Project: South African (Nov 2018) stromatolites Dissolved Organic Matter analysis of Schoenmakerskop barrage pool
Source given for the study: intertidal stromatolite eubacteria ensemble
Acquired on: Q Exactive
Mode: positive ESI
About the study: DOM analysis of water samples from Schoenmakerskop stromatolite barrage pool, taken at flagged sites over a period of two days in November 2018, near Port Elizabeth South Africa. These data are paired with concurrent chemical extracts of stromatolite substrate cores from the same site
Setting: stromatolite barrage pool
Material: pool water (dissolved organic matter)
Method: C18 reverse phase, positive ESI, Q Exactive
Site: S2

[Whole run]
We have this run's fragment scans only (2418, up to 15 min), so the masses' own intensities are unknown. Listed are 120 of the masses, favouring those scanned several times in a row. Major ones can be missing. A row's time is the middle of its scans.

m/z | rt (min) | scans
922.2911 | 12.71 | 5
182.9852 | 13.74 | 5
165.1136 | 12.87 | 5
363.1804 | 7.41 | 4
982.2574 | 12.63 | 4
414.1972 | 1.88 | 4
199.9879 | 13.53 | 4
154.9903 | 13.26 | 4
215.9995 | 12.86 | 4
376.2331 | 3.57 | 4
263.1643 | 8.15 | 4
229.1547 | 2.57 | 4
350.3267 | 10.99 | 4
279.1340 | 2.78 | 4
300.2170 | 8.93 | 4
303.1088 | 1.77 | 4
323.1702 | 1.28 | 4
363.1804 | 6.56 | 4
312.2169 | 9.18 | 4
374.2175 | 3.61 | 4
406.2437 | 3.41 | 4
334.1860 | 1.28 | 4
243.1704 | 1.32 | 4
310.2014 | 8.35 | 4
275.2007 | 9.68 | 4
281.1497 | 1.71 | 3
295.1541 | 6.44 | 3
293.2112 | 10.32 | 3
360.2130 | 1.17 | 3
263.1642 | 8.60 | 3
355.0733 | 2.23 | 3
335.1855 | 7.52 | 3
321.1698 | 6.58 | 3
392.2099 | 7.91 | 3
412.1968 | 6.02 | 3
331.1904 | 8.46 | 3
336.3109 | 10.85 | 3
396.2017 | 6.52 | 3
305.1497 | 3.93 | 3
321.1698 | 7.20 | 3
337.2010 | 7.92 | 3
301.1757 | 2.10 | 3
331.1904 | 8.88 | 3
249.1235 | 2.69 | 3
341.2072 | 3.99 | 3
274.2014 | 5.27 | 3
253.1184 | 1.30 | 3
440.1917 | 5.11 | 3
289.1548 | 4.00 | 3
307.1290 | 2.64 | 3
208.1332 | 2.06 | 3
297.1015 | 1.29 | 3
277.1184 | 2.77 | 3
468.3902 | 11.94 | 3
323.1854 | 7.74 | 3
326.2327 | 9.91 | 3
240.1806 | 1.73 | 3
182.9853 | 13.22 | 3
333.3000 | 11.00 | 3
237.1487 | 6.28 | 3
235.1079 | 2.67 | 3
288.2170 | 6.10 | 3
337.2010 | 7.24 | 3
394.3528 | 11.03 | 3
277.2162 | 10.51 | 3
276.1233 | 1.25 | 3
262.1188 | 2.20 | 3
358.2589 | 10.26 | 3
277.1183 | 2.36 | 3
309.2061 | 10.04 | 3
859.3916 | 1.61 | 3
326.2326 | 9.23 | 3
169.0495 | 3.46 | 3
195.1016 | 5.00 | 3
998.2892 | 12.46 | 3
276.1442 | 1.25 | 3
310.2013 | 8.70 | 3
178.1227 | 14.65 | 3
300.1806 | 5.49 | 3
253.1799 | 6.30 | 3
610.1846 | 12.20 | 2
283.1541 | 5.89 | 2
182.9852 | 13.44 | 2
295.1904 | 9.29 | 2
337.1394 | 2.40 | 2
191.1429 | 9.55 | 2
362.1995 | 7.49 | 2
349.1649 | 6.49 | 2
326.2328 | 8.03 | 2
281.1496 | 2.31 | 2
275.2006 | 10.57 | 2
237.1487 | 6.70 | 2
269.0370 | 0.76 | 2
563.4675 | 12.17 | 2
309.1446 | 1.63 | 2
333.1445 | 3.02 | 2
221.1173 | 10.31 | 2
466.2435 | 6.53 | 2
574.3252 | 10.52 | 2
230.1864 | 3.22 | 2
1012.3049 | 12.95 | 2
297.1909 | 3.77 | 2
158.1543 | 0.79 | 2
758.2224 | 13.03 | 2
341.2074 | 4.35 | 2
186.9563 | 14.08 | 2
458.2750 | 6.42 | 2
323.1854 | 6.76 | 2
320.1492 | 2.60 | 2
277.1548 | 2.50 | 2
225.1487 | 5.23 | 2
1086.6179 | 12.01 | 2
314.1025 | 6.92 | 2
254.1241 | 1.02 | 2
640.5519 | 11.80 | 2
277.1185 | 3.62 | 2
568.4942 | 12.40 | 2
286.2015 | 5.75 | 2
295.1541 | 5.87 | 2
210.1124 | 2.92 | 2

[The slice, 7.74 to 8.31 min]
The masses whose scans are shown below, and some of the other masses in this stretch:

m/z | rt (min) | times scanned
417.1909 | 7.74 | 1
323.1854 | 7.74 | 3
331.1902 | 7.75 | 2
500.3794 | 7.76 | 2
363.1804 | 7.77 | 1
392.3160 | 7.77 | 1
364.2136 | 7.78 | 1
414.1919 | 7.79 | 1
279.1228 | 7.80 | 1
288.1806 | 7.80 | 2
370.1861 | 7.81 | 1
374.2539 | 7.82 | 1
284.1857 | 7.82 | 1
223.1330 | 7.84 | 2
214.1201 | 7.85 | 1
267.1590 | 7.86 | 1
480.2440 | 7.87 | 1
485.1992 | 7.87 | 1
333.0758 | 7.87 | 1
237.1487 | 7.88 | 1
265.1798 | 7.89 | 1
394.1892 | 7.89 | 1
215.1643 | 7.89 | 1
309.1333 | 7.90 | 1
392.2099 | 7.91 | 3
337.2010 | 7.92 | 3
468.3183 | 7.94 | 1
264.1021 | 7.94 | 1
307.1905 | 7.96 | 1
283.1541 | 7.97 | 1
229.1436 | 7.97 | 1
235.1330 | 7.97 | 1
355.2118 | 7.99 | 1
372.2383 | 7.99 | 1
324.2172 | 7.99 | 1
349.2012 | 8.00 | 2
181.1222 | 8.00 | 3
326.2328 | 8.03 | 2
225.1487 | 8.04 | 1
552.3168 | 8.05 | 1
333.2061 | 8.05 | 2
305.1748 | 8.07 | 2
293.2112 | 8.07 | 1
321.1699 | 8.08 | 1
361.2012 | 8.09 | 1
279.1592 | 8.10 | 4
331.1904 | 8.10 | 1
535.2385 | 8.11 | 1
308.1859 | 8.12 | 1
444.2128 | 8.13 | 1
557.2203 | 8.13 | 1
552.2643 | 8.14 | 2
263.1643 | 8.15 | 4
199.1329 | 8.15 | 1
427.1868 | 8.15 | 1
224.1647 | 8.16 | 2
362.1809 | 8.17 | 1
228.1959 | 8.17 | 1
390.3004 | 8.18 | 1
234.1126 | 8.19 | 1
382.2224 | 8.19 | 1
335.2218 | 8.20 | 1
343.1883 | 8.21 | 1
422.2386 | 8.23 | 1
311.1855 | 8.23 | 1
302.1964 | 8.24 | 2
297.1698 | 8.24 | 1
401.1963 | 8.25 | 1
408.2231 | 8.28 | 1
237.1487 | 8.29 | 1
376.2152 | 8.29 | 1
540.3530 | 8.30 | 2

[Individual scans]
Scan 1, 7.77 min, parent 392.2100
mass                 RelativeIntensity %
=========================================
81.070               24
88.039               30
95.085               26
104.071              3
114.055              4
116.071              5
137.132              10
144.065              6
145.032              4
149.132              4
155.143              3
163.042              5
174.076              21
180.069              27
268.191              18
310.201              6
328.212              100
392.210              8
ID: Ion formula probably C18H34NO6S+.
Annotated peaks: 81.070 C6H9+; 88.039 C3H6NO2+; 95.085 C7H11+; 114.055 C5H8NO2+; 116.071 C5H10NO2+; 137.132 C10H17+; 144.065 C6H10NO3+; 163.042 C6H11O3S+; 174.076 C7H12NO4+; 180.069 C6H14NO3S+; 268.191 C15H26NO3+; 310.201 C17H28NO4+; 328.212 C17H30NO5+; 392.210 C18H34NO6S+ (precursor)

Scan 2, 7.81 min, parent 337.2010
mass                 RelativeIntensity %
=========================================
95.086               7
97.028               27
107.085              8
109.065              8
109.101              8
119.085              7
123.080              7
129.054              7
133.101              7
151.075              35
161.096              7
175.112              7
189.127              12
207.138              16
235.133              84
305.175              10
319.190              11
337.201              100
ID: Composition C19H29O5+; not identified further.
Annotated peaks: 95.086 C7H11+; 97.028 C5H5O2+; 107.085 C8H11+; 109.065 C7H9O+; 109.101 C8H13+; 119.085 C9H11+; 123.080 C8H11O+; 129.054 C6H9O3+; 133.101 C10H13+; 151.075 C9H11O2+; 161.096 C11H13O+; 175.112 C12H15O+; 189.127 C13H17O+; 207.138 C13H19O2+; 235.133 C14H19O3+; 305.175 C18H25O4+; 319.190 C19H27O4+; 337.201 C19H29O5+ (precursor)

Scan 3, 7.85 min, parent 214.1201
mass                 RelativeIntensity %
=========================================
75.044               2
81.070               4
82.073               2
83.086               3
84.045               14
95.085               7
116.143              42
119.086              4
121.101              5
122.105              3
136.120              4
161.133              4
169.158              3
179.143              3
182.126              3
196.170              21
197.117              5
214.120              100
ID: Composition C12H17NNaO+; not identified further. Another ion of the same compound would help confirm this.

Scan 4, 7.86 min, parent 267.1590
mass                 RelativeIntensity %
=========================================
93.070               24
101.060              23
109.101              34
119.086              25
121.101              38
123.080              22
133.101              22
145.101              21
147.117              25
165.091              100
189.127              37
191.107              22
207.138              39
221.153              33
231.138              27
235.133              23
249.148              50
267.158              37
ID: Composition C15H23O4+; not identified further.
Annotated peaks: 93.070 C7H9+; 101.060 C5H9O2+; 109.101 C8H13+; 119.086 C9H11+; 123.080 C8H11O+; 133.101 C10H13+; 145.101 C11H13+; 147.117 C11H15+; 165.091 C10H13O2+; 189.127 C13H17O+; 191.107 C12H15O2+; 207.138 C13H19O2+; 221.153 C14H21O2+; 231.138 C15H19O2+; 235.133 C14H19O3+; 249.148 C15H21O3+; 267.158 C15H23O4+ (precursor)

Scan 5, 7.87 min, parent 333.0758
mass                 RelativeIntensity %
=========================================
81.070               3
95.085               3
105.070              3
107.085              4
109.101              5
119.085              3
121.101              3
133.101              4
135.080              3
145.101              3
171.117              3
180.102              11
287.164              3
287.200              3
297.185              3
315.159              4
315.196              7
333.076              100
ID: By mass alone: 135.080 C9H11O+, 119.085 C9H11+, 109.101 C8H13+, 107.085 C8H11+, 105.070 C8H9+, 95.085 C7H11+, 81.070 C6H9+. No confident formula. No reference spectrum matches.

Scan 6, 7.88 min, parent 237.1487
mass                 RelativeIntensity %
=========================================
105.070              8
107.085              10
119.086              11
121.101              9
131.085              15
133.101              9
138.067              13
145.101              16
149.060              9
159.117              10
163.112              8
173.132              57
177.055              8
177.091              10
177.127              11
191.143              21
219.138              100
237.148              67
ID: C14H21O3+; most likely C14H20O3 as [M+H]+. No structure assigned.
Annotated peaks: 105.070 C8H9+; 107.085 C8H11+; 119.086 C9H11+; 131.085 C10H11+; 133.101 C10H13+; 138.067 C8H10O2+•; 145.101 C11H13+; 149.060 C9H9O2+; 159.117 C12H15+; 163.112 C11H15O+; 173.132 C13H17+; 177.091 C11H13O2+; 177.127 C12H17O+; 191.143 C13H19O+; 219.138 C14H19O2+; 237.148 C14H21O3+ (precursor)

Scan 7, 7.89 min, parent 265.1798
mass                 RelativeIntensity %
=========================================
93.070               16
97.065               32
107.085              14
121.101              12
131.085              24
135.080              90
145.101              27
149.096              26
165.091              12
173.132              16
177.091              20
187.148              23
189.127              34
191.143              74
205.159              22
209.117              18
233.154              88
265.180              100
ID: C16H25O3+; most likely C16H24O3 as [M+H]+. No structure assigned.
Annotated peaks: 93.070 C7H9+; 97.065 C6H9O+; 107.085 C8H11+; 131.085 C10H11+; 135.080 C9H11O+; 145.101 C11H13+; 149.096 C10H13O+; 165.091 C10H13O2+; 173.132 C13H17+; 177.091 C11H13O2+; 187.148 C14H19+; 189.127 C13H17O+; 191.143 C13H19O+; 205.159 C14H21O+; 209.117 C12H17O3+; 233.154 C15H21O2+; 265.180 C16H25O3+ (precursor)

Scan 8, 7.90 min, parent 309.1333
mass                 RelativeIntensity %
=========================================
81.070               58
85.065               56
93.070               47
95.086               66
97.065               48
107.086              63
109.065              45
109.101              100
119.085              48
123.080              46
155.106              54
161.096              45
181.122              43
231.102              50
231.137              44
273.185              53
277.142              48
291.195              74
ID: C16H21O6+; most likely C16H20O6 as [M+H]+. No structure assigned. This scan alone may not settle the call.
Annotated peaks: 81.070 C6H9+; 85.065 C5H9O+; 93.070 C7H9+; 95.086 C7H11+; 97.065 C6H9O+; 107.086 C8H11+; 109.065 C7H9O+; 109.101 C8H13+; 119.085 C9H11+; 123.080 C8H11O+; 155.106 C9H15O2+; 161.096 C11H13O+; 181.122 C11H17O2+; 231.102 C14H15O3+; 231.137 C15H19O2+

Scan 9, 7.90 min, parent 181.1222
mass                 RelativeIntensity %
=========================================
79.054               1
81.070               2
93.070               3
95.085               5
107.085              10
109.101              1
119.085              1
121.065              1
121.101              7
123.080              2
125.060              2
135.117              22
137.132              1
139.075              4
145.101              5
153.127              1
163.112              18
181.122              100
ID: C11H16O2, seen as [M+H]+. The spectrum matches Dihydroactinidiolide, CC1(C)CCCC2(C)OC(=O)C=C12 (MSI level 2).
Annotated peaks: 79.054 C6H7+; 81.070 C6H9+; 93.070 C7H9+; 95.085 C7H11+; 107.085 C8H11+; 109.101 C8H13+; 119.085 C9H11+; 121.065 C8H9O+; 123.080 C8H11O+; 125.060 C7H9O2+; 135.117 C10H15+; 137.132 C10H17+; 139.075 C8H11O2+; 145.101 C11H13+; 153.127 C10H17O+; 163.112 C11H15O+; 181.122 C11H17O2+ (precursor)

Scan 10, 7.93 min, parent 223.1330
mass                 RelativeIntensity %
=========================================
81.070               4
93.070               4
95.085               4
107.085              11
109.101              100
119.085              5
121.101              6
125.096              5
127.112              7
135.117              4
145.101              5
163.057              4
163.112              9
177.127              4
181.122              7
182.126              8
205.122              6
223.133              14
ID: Composition C13H19O3+; not identified further.
Annotated peaks: 81.070 C6H9+; 93.070 C7H9+; 95.085 C7H11+; 107.085 C8H11+; 109.101 C8H13+; 119.085 C9H11+; 125.096 C8H13O+; 127.112 C8H15O+; 135.117 C10H15+; 145.101 C11H13+; 163.112 C11H15O+; 177.127 C12H17O+; 181.122 C11H17O2+; 205.122 C13H17O2+; 223.133 C13H19O3+ (precursor)

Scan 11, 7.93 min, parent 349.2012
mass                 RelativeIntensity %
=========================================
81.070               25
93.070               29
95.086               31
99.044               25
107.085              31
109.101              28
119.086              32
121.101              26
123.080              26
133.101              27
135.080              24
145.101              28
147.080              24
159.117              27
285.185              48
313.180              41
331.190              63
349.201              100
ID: C20H29O5+; most likely C20H28O5 as [M+H]+. No structure assigned.
Annotated peaks: 81.070 C6H9+; 93.070 C7H9+; 95.086 C7H11+; 99.044 C5H7O2+; 107.085 C8H11+; 109.101 C8H13+; 119.086 C9H11+; 123.080 C8H11O+; 133.101 C10H13+; 135.080 C9H11O+; 145.101 C11H13+; 147.080 C10H11O+; 159.117 C12H15+; 285.185 C19H25O2+; 313.180 C20H25O3+; 331.190 C20H27O4+; 349.201 C20H29O5+ (precursor)

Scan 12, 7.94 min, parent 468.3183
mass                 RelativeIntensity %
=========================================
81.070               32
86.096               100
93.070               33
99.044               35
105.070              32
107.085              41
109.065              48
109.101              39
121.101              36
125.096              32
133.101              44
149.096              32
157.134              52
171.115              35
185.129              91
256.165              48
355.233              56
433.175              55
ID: Ion formula probably C23H42N5O5+.
Annotated peaks: 81.070 C6H9+; 86.096 C5H12N+; 93.070 C7H9+; 99.044 C5H7O2+; 105.070 C8H9+; 107.085 C8H11+; 109.065 C7H9O+; 109.101 C8H13+; 125.096 C8H13O+; 133.101 C10H13+; 149.096 C10H13O+; 157.134 C8H17N2O+; 185.129 C9H17N2O2+; 256.165 C12H22N3O3+; 355.233 C17H31N4O4+

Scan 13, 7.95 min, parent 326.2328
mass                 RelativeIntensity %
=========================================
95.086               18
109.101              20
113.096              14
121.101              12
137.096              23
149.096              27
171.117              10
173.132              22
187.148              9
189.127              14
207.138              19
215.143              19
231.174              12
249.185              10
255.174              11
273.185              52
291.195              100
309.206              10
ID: Composition C18H32NO4+; not identified further.
Annotated peaks: 95.086 C7H11+; 109.101 C8H13+; 113.096 C7H13O+; 137.096 C9H13O+; 149.096 C10H13O+; 171.117 C13H15+; 173.132 C13H17+; 207.138 C13H19O2+; 215.143 C15H19O+; 231.174 C16H23O+; 249.185 C16H25O2+; 255.174 C18H23O+; 273.185 C18H25O2+; 291.195 C18H27O3+; 309.206 C18H29O4+

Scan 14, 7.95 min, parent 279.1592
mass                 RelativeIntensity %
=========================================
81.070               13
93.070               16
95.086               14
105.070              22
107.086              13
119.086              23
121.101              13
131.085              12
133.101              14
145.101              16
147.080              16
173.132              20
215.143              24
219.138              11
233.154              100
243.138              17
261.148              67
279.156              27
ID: C16H23O4+; most likely C16H22O4 as [M+H]+. No structure assigned.
Annotated peaks: 81.070 C6H9+; 93.070 C7H9+; 95.086 C7H11+; 105.070 C8H9+; 107.086 C8H11+; 119.086 C9H11+; 131.085 C10H11+; 133.101 C10H13+; 145.101 C11H13+; 147.080 C10H11O+; 173.132 C13H17+; 215.143 C15H19O+; 219.138 C14H19O2+; 233.154 C15H21O2+; 243.138 C16H19O2+; 261.148 C16H21O3+; 279.156 C16H23O4+ (precursor)

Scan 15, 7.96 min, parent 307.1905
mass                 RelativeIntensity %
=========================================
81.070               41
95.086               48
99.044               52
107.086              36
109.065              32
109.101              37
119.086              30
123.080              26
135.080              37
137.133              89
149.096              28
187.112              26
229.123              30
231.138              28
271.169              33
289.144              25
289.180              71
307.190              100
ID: Composition C18H27O4+; not identified further.
Annotated peaks: 81.070 C6H9+; 95.086 C7H11+; 99.044 C5H7O2+; 107.086 C8H11+; 109.065 C7H9O+; 109.101 C8H13+; 119.086 C9H11+; 123.080 C8H11O+; 135.080 C9H11O+; 137.133 C10H17+; 149.096 C10H13O+; 187.112 C13H15O+; 229.123 C15H17O2+; 231.138 C15H19O2+; 271.169 C18H23O2+; 289.180 C18H25O3+; 307.190 C18H27O4+ (precursor)

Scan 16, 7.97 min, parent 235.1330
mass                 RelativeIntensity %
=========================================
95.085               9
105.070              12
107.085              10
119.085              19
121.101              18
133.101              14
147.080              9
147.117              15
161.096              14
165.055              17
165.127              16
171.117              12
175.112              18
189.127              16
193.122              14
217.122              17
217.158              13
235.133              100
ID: Composition C14H19O3+; not identified further.
Annotated peaks: 95.085 C7H11+; 105.070 C8H9+; 107.085 C8H11+; 119.085 C9H11+; 133.101 C10H13+; 147.080 C10H11O+; 147.117 C11H15+; 161.096 C11H13O+; 165.055 C9H9O3+; 165.127 C11H17O+; 171.117 C13H15+; 175.112 C12H15O+; 189.127 C13H17O+; 193.122 C12H17O2+; 217.122 C14H17O2+; 235.133 C14H19O3+ (precursor)

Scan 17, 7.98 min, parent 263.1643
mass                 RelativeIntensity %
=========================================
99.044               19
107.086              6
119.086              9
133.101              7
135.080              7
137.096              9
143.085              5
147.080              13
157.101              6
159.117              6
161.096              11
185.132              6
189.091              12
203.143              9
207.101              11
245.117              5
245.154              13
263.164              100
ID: Composition C16H23O3+; not identified further.
Annotated peaks: 99.044 C5H7O2+; 107.086 C8H11+; 119.086 C9H11+; 133.101 C10H13+; 135.080 C9H11O+; 137.096 C9H13O+; 143.085 C11H11+; 147.080 C10H11O+; 157.101 C12H13+; 159.117 C12H15+; 161.096 C11H13O+; 185.132 C14H17+; 189.091 C12H13O2+; 203.143 C14H19O+; 207.101 C12H15O3+; 245.154 C16H21O2+; 263.164 C16H23O3+ (precursor)

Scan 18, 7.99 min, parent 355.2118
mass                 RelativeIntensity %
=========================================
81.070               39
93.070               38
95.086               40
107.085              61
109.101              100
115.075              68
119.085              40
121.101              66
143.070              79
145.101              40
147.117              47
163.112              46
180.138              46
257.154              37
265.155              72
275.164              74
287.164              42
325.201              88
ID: C19H31O6+; most likely C19H30O6 as [M+H]+. No structure assigned.
Annotated peaks: 81.070 C6H9+; 93.070 C7H9+; 95.086 C7H11+; 107.085 C8H11+; 109.101 C8H13+; 115.075 C6H11O2+; 119.085 C9H11+; 143.070 C7H11O3+; 145.101 C11H13+; 147.117 C11H15+; 163.112 C11H15O+; 257.154 C17H21O2+; 275.164 C17H23O3+; 287.164 C18H23O3+; 325.201 C18H29O5+

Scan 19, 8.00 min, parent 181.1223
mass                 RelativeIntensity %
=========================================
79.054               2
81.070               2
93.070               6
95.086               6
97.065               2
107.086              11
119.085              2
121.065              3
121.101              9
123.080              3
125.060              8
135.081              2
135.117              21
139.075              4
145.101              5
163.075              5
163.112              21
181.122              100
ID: [M+H]+ of Dihydroactinidiolide (C11H16O2); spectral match. CC1(C)CCCC2(C)OC(=O)C=C12 Isomers are not excluded. Compound class: Organoheterocyclic compounds / Benzofurans.
Annotated peaks: 79.054 C6H7+; 81.070 C6H9+; 93.070 C7H9+; 95.086 C7H11+; 97.065 C6H9O+; 107.086 C8H11+; 119.085 C9H11+; 121.065 C8H9O+; 123.080 C8H11O+; 125.060 C7H9O2+; 135.117 C10H15+; 139.075 C8H11O2+; 145.101 C11H13+; 163.112 C11H15O+; 181.122 C11H17O2+ (precursor)

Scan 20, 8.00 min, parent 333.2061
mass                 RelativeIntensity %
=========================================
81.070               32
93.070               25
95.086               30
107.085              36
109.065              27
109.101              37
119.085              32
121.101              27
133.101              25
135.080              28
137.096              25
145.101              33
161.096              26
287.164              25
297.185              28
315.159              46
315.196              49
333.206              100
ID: Composition C20H29O4+; not identified further.
Annotated peaks: 81.070 C6H9+; 93.070 C7H9+; 95.086 C7H11+; 107.085 C8H11+; 109.065 C7H9O+; 109.101 C8H13+; 119.085 C9H11+; 133.101 C10H13+; 135.080 C9H11O+; 137.096 C9H13O+; 145.101 C11H13+; 161.096 C11H13O+; 287.164 C18H23O3+; 297.185 C20H25O2+; 315.196 C20H27O3+; 333.206 C20H29O4+ (precursor)

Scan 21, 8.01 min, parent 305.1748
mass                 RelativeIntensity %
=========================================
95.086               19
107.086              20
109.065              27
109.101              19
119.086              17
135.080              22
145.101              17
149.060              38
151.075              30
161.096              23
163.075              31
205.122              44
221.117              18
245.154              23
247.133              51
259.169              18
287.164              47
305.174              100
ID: Composition C18H25O4+; not identified further.
Annotated peaks: 95.086 C7H11+; 107.086 C8H11+; 109.065 C7H9O+; 109.101 C8H13+; 119.086 C9H11+; 135.080 C9H11O+; 145.101 C11H13+; 149.060 C9H9O2+; 151.075 C9H11O2+; 161.096 C11H13O+; 163.075 C10H11O2+; 205.122 C13H17O2+; 221.117 C13H17O3+; 245.154 C16H21O2+; 247.133 C15H19O3+; 259.169 C17H23O2+; 287.164 C18H23O3+; 305.174 C18H25O4+ (precursor)

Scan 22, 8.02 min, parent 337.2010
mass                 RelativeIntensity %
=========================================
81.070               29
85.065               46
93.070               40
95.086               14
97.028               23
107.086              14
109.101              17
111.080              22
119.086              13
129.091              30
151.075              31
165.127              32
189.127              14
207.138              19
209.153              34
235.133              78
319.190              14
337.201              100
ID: Composition C19H29O5+; not identified further.
Annotated peaks: 81.070 C6H9+; 85.065 C5H9O+; 93.070 C7H9+; 95.086 C7H11+; 97.028 C5H5O2+; 107.086 C8H11+; 109.101 C8H13+; 111.080 C7H11O+; 119.086 C9H11+; 129.091 C7H13O2+; 151.075 C9H11O2+; 165.127 C11H17O+; 189.127 C13H17O+; 207.138 C13H19O2+; 209.153 C13H21O2+; 235.133 C14H19O3+; 319.190 C19H27O4+; 337.201 C19H29O5+ (precursor)

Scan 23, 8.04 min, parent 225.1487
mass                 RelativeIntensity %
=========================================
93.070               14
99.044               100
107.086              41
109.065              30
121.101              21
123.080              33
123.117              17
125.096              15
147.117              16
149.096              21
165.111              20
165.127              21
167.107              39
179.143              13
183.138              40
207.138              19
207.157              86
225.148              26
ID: C13H21O3+; most likely C13H20O3 as [M+H]+. No structure assigned.
Annotated peaks: 93.070 C7H9+; 99.044 C5H7O2+; 107.086 C8H11+; 109.065 C7H9O+; 123.080 C8H11O+; 123.117 C9H15+; 125.096 C8H13O+; 147.117 C11H15+; 149.096 C10H13O+; 165.127 C11H17O+; 167.107 C10H15O2+; 179.143 C12H19O+; 183.138 C11H19O2+; 207.138 C13H19O2+; 225.148 C13H21O3+ (precursor)

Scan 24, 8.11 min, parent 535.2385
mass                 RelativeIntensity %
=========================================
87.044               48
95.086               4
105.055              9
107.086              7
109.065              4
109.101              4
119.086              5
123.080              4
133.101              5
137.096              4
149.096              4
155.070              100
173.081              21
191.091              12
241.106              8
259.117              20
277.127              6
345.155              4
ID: Likely CC(O)CC(=O)OC(C)CC(=O)OC(C)CC(=O)OC(C)CC(=O)OC(C)CC(=O)OC(C)CC(=O)O (C24H38O13, [M+H]+). Class: Carboxylic acids and derivatives.
Annotated peaks: 87.044 C4H7O2+; 105.055 C4H9O3+; 107.086 C8H11+; 109.101 C8H13+; 119.086 C9H11+; 123.080 C8H11O+; 133.101 C10H13+; 149.096 C10H13O+; 155.070 C8H11O3+; 173.081 C8H13O4+; 191.091 C8H15O5+; 241.106 C12H17O5+; 259.117 C12H19O6+
Possible structures for C24H38O13 [M+H]+ (probability): CC(O)CC(=O)OC(C)CC(=O)OC(C)CC(=O)OC(C)CC(=O)OC(C)CC(=O)OC(C)CC(=O)O (72%); not listed (28%)

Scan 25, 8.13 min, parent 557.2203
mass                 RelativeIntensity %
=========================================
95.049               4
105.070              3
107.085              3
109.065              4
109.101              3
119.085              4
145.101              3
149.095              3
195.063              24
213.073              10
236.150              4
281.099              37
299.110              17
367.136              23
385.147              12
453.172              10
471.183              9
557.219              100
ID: Comes out with scan 24, and together they fit one molecule, C24H38O13, as [M+H]+ there and [M+Na]+ here. Likely CC(O)CC(=O)OC(C)CC(=O)OC(C)CC(=O)OC(C)CC(=O)OC(C)CC(=O)OC(C)CC(=O)O (C24H38O13, [M+Na]+). Class: Carboxylic acids and derivatives.
Annotated peaks: 95.049 C6H7O+; 105.070 C8H9+; 107.085 C8H11+; 109.065 C7H9O+; 109.101 C8H13+; 119.085 C9H11+; 145.101 C11H13+; 149.095 C10H13O+; 195.063 C8H12NaO4+; 213.073 C8H14NaO5+; 281.099 C12H18NaO6+; 299.110 C12H20NaO7+; 367.136 C16H24NaO8+; 385.147 C16H26NaO9+; 453.172 C20H30NaO10+; 471.183 C20H32NaO11+; 557.219 C24H38NaO13+ (precursor)
Possible structures for C24H38O13 [M+Na]+ (probability): CC(O)CC(=O)OC(C)CC(=O)OC(C)CC(=O)OC(C)CC(=O)OC(C)CC(=O)OC(C)CC(=O)O (75%); not listed (25%)

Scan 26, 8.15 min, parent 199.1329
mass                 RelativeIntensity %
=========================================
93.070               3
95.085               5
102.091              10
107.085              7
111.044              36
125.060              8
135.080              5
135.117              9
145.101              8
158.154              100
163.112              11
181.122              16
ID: C11H19O3+; most likely C11H18O3 as [M+H]+. No structure assigned. Much of the strong signal is not assigned to this ion.

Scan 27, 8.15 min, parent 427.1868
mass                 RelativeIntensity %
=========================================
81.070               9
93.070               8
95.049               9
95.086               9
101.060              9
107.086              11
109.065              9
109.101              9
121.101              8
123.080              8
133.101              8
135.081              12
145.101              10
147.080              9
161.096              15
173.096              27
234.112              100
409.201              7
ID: C23H27N2O6+; most likely C23H26N2O6 as [M+H]+. No structure assigned. This scan alone may not settle the call.
Annotated peaks: 81.070 C6H9+; 93.070 C7H9+; 95.049 C6H7O+; 95.086 C7H11+; 101.060 C5H9O2+; 107.086 C8H11+; 109.065 C7H9O+; 109.101 C8H13+; 123.080 C8H11O+; 133.101 C10H13+; 135.081 C9H11O+; 145.101 C11H13+; 147.080 C10H11O+; 161.096 C11H13O+; 173.096 C12H13O+; 234.112 C13H16NO3+
Possible structures for C23H26N2O6 [M+H]+ (probability): CC(C)(c1ccc(OCC2CNC(=O)O2)cc1)c1ccc(OCC2CNC(=O)O2)cc1 (37%); not listed (63%)

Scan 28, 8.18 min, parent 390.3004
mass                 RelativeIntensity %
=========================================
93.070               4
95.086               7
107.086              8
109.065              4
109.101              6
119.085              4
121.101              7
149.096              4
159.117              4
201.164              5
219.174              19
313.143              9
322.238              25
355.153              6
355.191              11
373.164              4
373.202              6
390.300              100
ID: Ion formula probably C24H40NO3+.
Annotated peaks: 93.070 C7H9+; 95.086 C7H11+; 107.086 C8H11+; 109.065 C7H9O+; 109.101 C8H13+; 119.085 C9H11+; 149.096 C10H13O+; 159.117 C12H15+; 201.164 C15H21+; 219.174 C15H23O+; 322.238 C19H32NO3+; 390.300 C24H40NO3+ (precursor)

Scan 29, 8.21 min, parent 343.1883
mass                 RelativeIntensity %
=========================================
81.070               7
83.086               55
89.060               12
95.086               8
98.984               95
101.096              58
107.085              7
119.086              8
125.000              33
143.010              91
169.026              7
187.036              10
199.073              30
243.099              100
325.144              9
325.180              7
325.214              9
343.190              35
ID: Tentatively bis(2-butoxyethyl) 2-hydroxyethyl phosphate, CCCCOCCOP(=O)(OCCO)OCCOCCCC (C14H31O7P, [M+H]+). Class: Organic phosphoric acids and derivatives.
Annotated peaks: 81.070 C6H9+; 83.086 C6H11+; 89.060 C4H9O2+; 95.086 C7H11+; 98.984 H4O4P+; 101.096 C6H13O+; 107.085 C8H11+; 119.086 C9H11+; 125.000 C2H6O4P+; 143.010 C2H8O5P+; 169.026 C4H10O5P+; 187.036 C4H12O6P+; 199.073 C6H16O5P+; 243.099 C8H20O6P+; 343.190 C14H32O7P+ (precursor)
Possible structures for C14H31O7P [M+H]+ (probability): bis(2-butoxyethyl) 2-hydroxyethyl phosphate, CCCCOCCOP(=O)(OCCO)OCCOCCCC (61%); CCCCOCCOCCOP(=O)(O)OCCOCCCC (in silico) (5%); not listed (34%)

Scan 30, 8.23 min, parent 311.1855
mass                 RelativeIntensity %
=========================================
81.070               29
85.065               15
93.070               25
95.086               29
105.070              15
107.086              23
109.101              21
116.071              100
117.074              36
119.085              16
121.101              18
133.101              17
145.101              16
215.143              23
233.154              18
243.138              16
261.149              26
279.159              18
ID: Composition C17H27O5+; not identified further. Another ion of the same compound would help confirm this.
Annotated peaks: 81.070 C6H9+; 85.065 C5H9O+; 93.070 C7H9+; 95.086 C7H11+; 105.070 C8H9+; 107.086 C8H11+; 109.101 C8H13+; 119.085 C9H11+; 133.101 C10H13+; 145.101 C11H13+; 215.143 C15H19O+; 233.154 C15H21O2+; 243.138 C16H19O2+; 261.149 C16H21O3+; 279.159 C16H23O4+

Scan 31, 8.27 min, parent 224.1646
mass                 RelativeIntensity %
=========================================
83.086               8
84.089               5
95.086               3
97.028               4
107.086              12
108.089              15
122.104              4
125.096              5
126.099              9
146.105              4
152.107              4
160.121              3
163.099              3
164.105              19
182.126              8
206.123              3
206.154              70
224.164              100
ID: C13H22NO2+; most likely C13H21NO2 as [M+H]+. No structure assigned.
Annotated peaks: 83.086 C6H11+; 95.086 C7H11+; 97.028 C5H5O2+; 107.086 C8H11+; 125.096 C8H13O+; 152.107 C9H14NO+; 206.154 C13H20NO+; 224.164 C13H22NO2+ (precursor)
Possible structures for C13H21NO2 [M+H]+ (probability): CC(C)C=C1CC(C)(O)C2CCCN2C1=O (5%); CC12CCC(C(=CNCCO)C1=O)C2(C)C (in silico) (5%); not listed (90%)

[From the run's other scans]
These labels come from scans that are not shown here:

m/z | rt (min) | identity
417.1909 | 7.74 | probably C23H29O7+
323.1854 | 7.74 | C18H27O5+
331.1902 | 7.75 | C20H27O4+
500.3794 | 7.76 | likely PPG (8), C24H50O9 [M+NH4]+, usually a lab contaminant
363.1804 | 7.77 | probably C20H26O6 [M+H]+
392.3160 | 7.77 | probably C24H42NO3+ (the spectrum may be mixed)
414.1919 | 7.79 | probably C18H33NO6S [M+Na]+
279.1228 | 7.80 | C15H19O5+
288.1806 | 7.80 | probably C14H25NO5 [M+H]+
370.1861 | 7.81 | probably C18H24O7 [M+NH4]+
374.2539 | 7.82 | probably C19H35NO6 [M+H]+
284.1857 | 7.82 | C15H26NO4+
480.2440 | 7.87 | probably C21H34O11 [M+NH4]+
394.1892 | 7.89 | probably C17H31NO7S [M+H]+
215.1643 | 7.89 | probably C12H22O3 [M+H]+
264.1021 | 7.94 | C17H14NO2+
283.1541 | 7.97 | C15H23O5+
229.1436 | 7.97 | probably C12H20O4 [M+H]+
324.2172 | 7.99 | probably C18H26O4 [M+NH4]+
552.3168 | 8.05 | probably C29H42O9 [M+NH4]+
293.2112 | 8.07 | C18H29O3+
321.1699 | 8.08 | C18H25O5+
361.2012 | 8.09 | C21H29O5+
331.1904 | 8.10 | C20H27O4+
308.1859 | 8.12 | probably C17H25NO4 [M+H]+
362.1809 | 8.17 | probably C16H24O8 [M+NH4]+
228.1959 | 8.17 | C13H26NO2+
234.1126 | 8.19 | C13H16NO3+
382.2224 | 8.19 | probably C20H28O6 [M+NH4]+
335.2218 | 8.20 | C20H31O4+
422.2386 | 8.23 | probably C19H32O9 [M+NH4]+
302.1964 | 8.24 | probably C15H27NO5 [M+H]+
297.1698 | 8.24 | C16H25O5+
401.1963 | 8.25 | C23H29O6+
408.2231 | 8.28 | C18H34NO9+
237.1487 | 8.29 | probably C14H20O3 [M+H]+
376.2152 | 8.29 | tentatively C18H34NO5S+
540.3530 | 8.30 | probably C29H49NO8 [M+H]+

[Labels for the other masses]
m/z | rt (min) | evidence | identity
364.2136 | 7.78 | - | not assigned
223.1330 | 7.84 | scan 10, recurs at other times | C13H19O3+ (perhaps background, or a peak's tail)
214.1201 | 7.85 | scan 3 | probably C12H17NNaO+
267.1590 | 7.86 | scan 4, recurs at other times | C15H23O4+ (perhaps background, or a peak's tail)
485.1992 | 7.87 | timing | probably [M+Na]+ of the molecule that gives 480.2440 (C21H34O11)
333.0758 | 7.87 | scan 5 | not assigned
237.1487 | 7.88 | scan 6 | probably C14H20O3 [M+H]+
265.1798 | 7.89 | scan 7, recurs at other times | probably C16H24O3 [M+H]+ (perhaps background, or a peak's tail)
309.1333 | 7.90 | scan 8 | probably C16H20O6 [M+H]+
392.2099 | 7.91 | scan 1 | tentatively C18H34NO6S+
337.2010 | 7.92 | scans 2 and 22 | C19H29O5+
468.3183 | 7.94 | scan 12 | tentatively C23H42N5O5+
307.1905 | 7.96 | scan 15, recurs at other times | C18H27O4+ (perhaps background, or a peak's tail)
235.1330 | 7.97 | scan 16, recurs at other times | C14H19O3+ (perhaps background, or a peak's tail)
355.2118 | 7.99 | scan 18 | probably C19H30O6 [M+H]+
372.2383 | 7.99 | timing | probably [M+NH4]+ of the molecule that gives 355.2118 (C19H30O6)
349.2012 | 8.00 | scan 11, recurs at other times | probably C20H28O5 [M+H]+ (perhaps background, or a peak's tail)
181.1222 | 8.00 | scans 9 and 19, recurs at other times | putatively Dihydroactinidiolide, C11H16O2 [M+H]+ (perhaps background, or a peak's tail)
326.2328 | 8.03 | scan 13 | C18H32NO4+
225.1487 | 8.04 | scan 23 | probably C13H20O3 [M+H]+
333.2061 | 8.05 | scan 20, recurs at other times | C20H29O4+ (perhaps background, or a peak's tail)
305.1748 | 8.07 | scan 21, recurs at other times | C18H25O4+ (perhaps background, or a peak's tail)
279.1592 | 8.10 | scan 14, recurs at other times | probably C16H22O4 [M+H]+ (perhaps background, or a peak's tail)
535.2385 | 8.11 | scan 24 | likely CC(O)CC(=O)OC(C)CC(=O)OC(C)CC(=O)OC(C)CC(=O)OC(C)CC(=O)OC(C)CC(=O)O, C24H38O13 [M+H]+, usually a lab contaminant
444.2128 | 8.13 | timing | probably [M+NH4]+ of the molecule that gives 427.1868 (C23H26N2O6)
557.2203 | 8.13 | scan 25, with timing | probably [M+Na]+ of the molecule that gives 535.2385 (C24H38O13), usually a lab contaminant
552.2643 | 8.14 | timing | probably [M+NH4]+ of the molecule that gives 535.2385 (C24H38O13), usually a lab contaminant
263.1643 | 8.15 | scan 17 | C16H23O3+
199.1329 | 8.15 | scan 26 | probably C11H18O3 [M+H]+ (the spectrum may be mixed)
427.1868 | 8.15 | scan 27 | probably C23H26N2O6 [M+H]+
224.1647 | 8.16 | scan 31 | probably C13H21NO2 [M+H]+
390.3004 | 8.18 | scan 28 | tentatively C24H40NO3+
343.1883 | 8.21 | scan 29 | tentatively bis(2-butoxyethyl) 2-hydroxyethyl phosphate, C14H31O7P [M+H]+, usually a lab contaminant
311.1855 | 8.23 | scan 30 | probably C17H27O5+

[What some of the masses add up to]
- At 7.87 min, 2 masses probably come from one molecule, C21H34O11: 480.2440 [M+NH4]+ and 485.1992 [M+Na]+.
- At 7.99 min, 2 masses probably come from one molecule, C19H30O6: 355.2118 [M+H]+ and 372.2383 [M+NH4]+.
- At 8.11 min, 3 masses probably come from one molecule, likely CC(O)CC(=O)OC(C)CC(=O)OC(C)CC(=O)OC(C)CC(=O)OC(C)CC(=O)OC(C)CC(=O)O (C24H38O13), usually a lab contaminant: 535.2385 [M+H]+, 557.2203 [M+Na]+ and 552.2643 [M+NH4]+.
- At 8.15 min, 2 masses probably come from one molecule, C23H26N2O6: 427.1868 [M+H]+ and 444.2128 [M+NH4]+.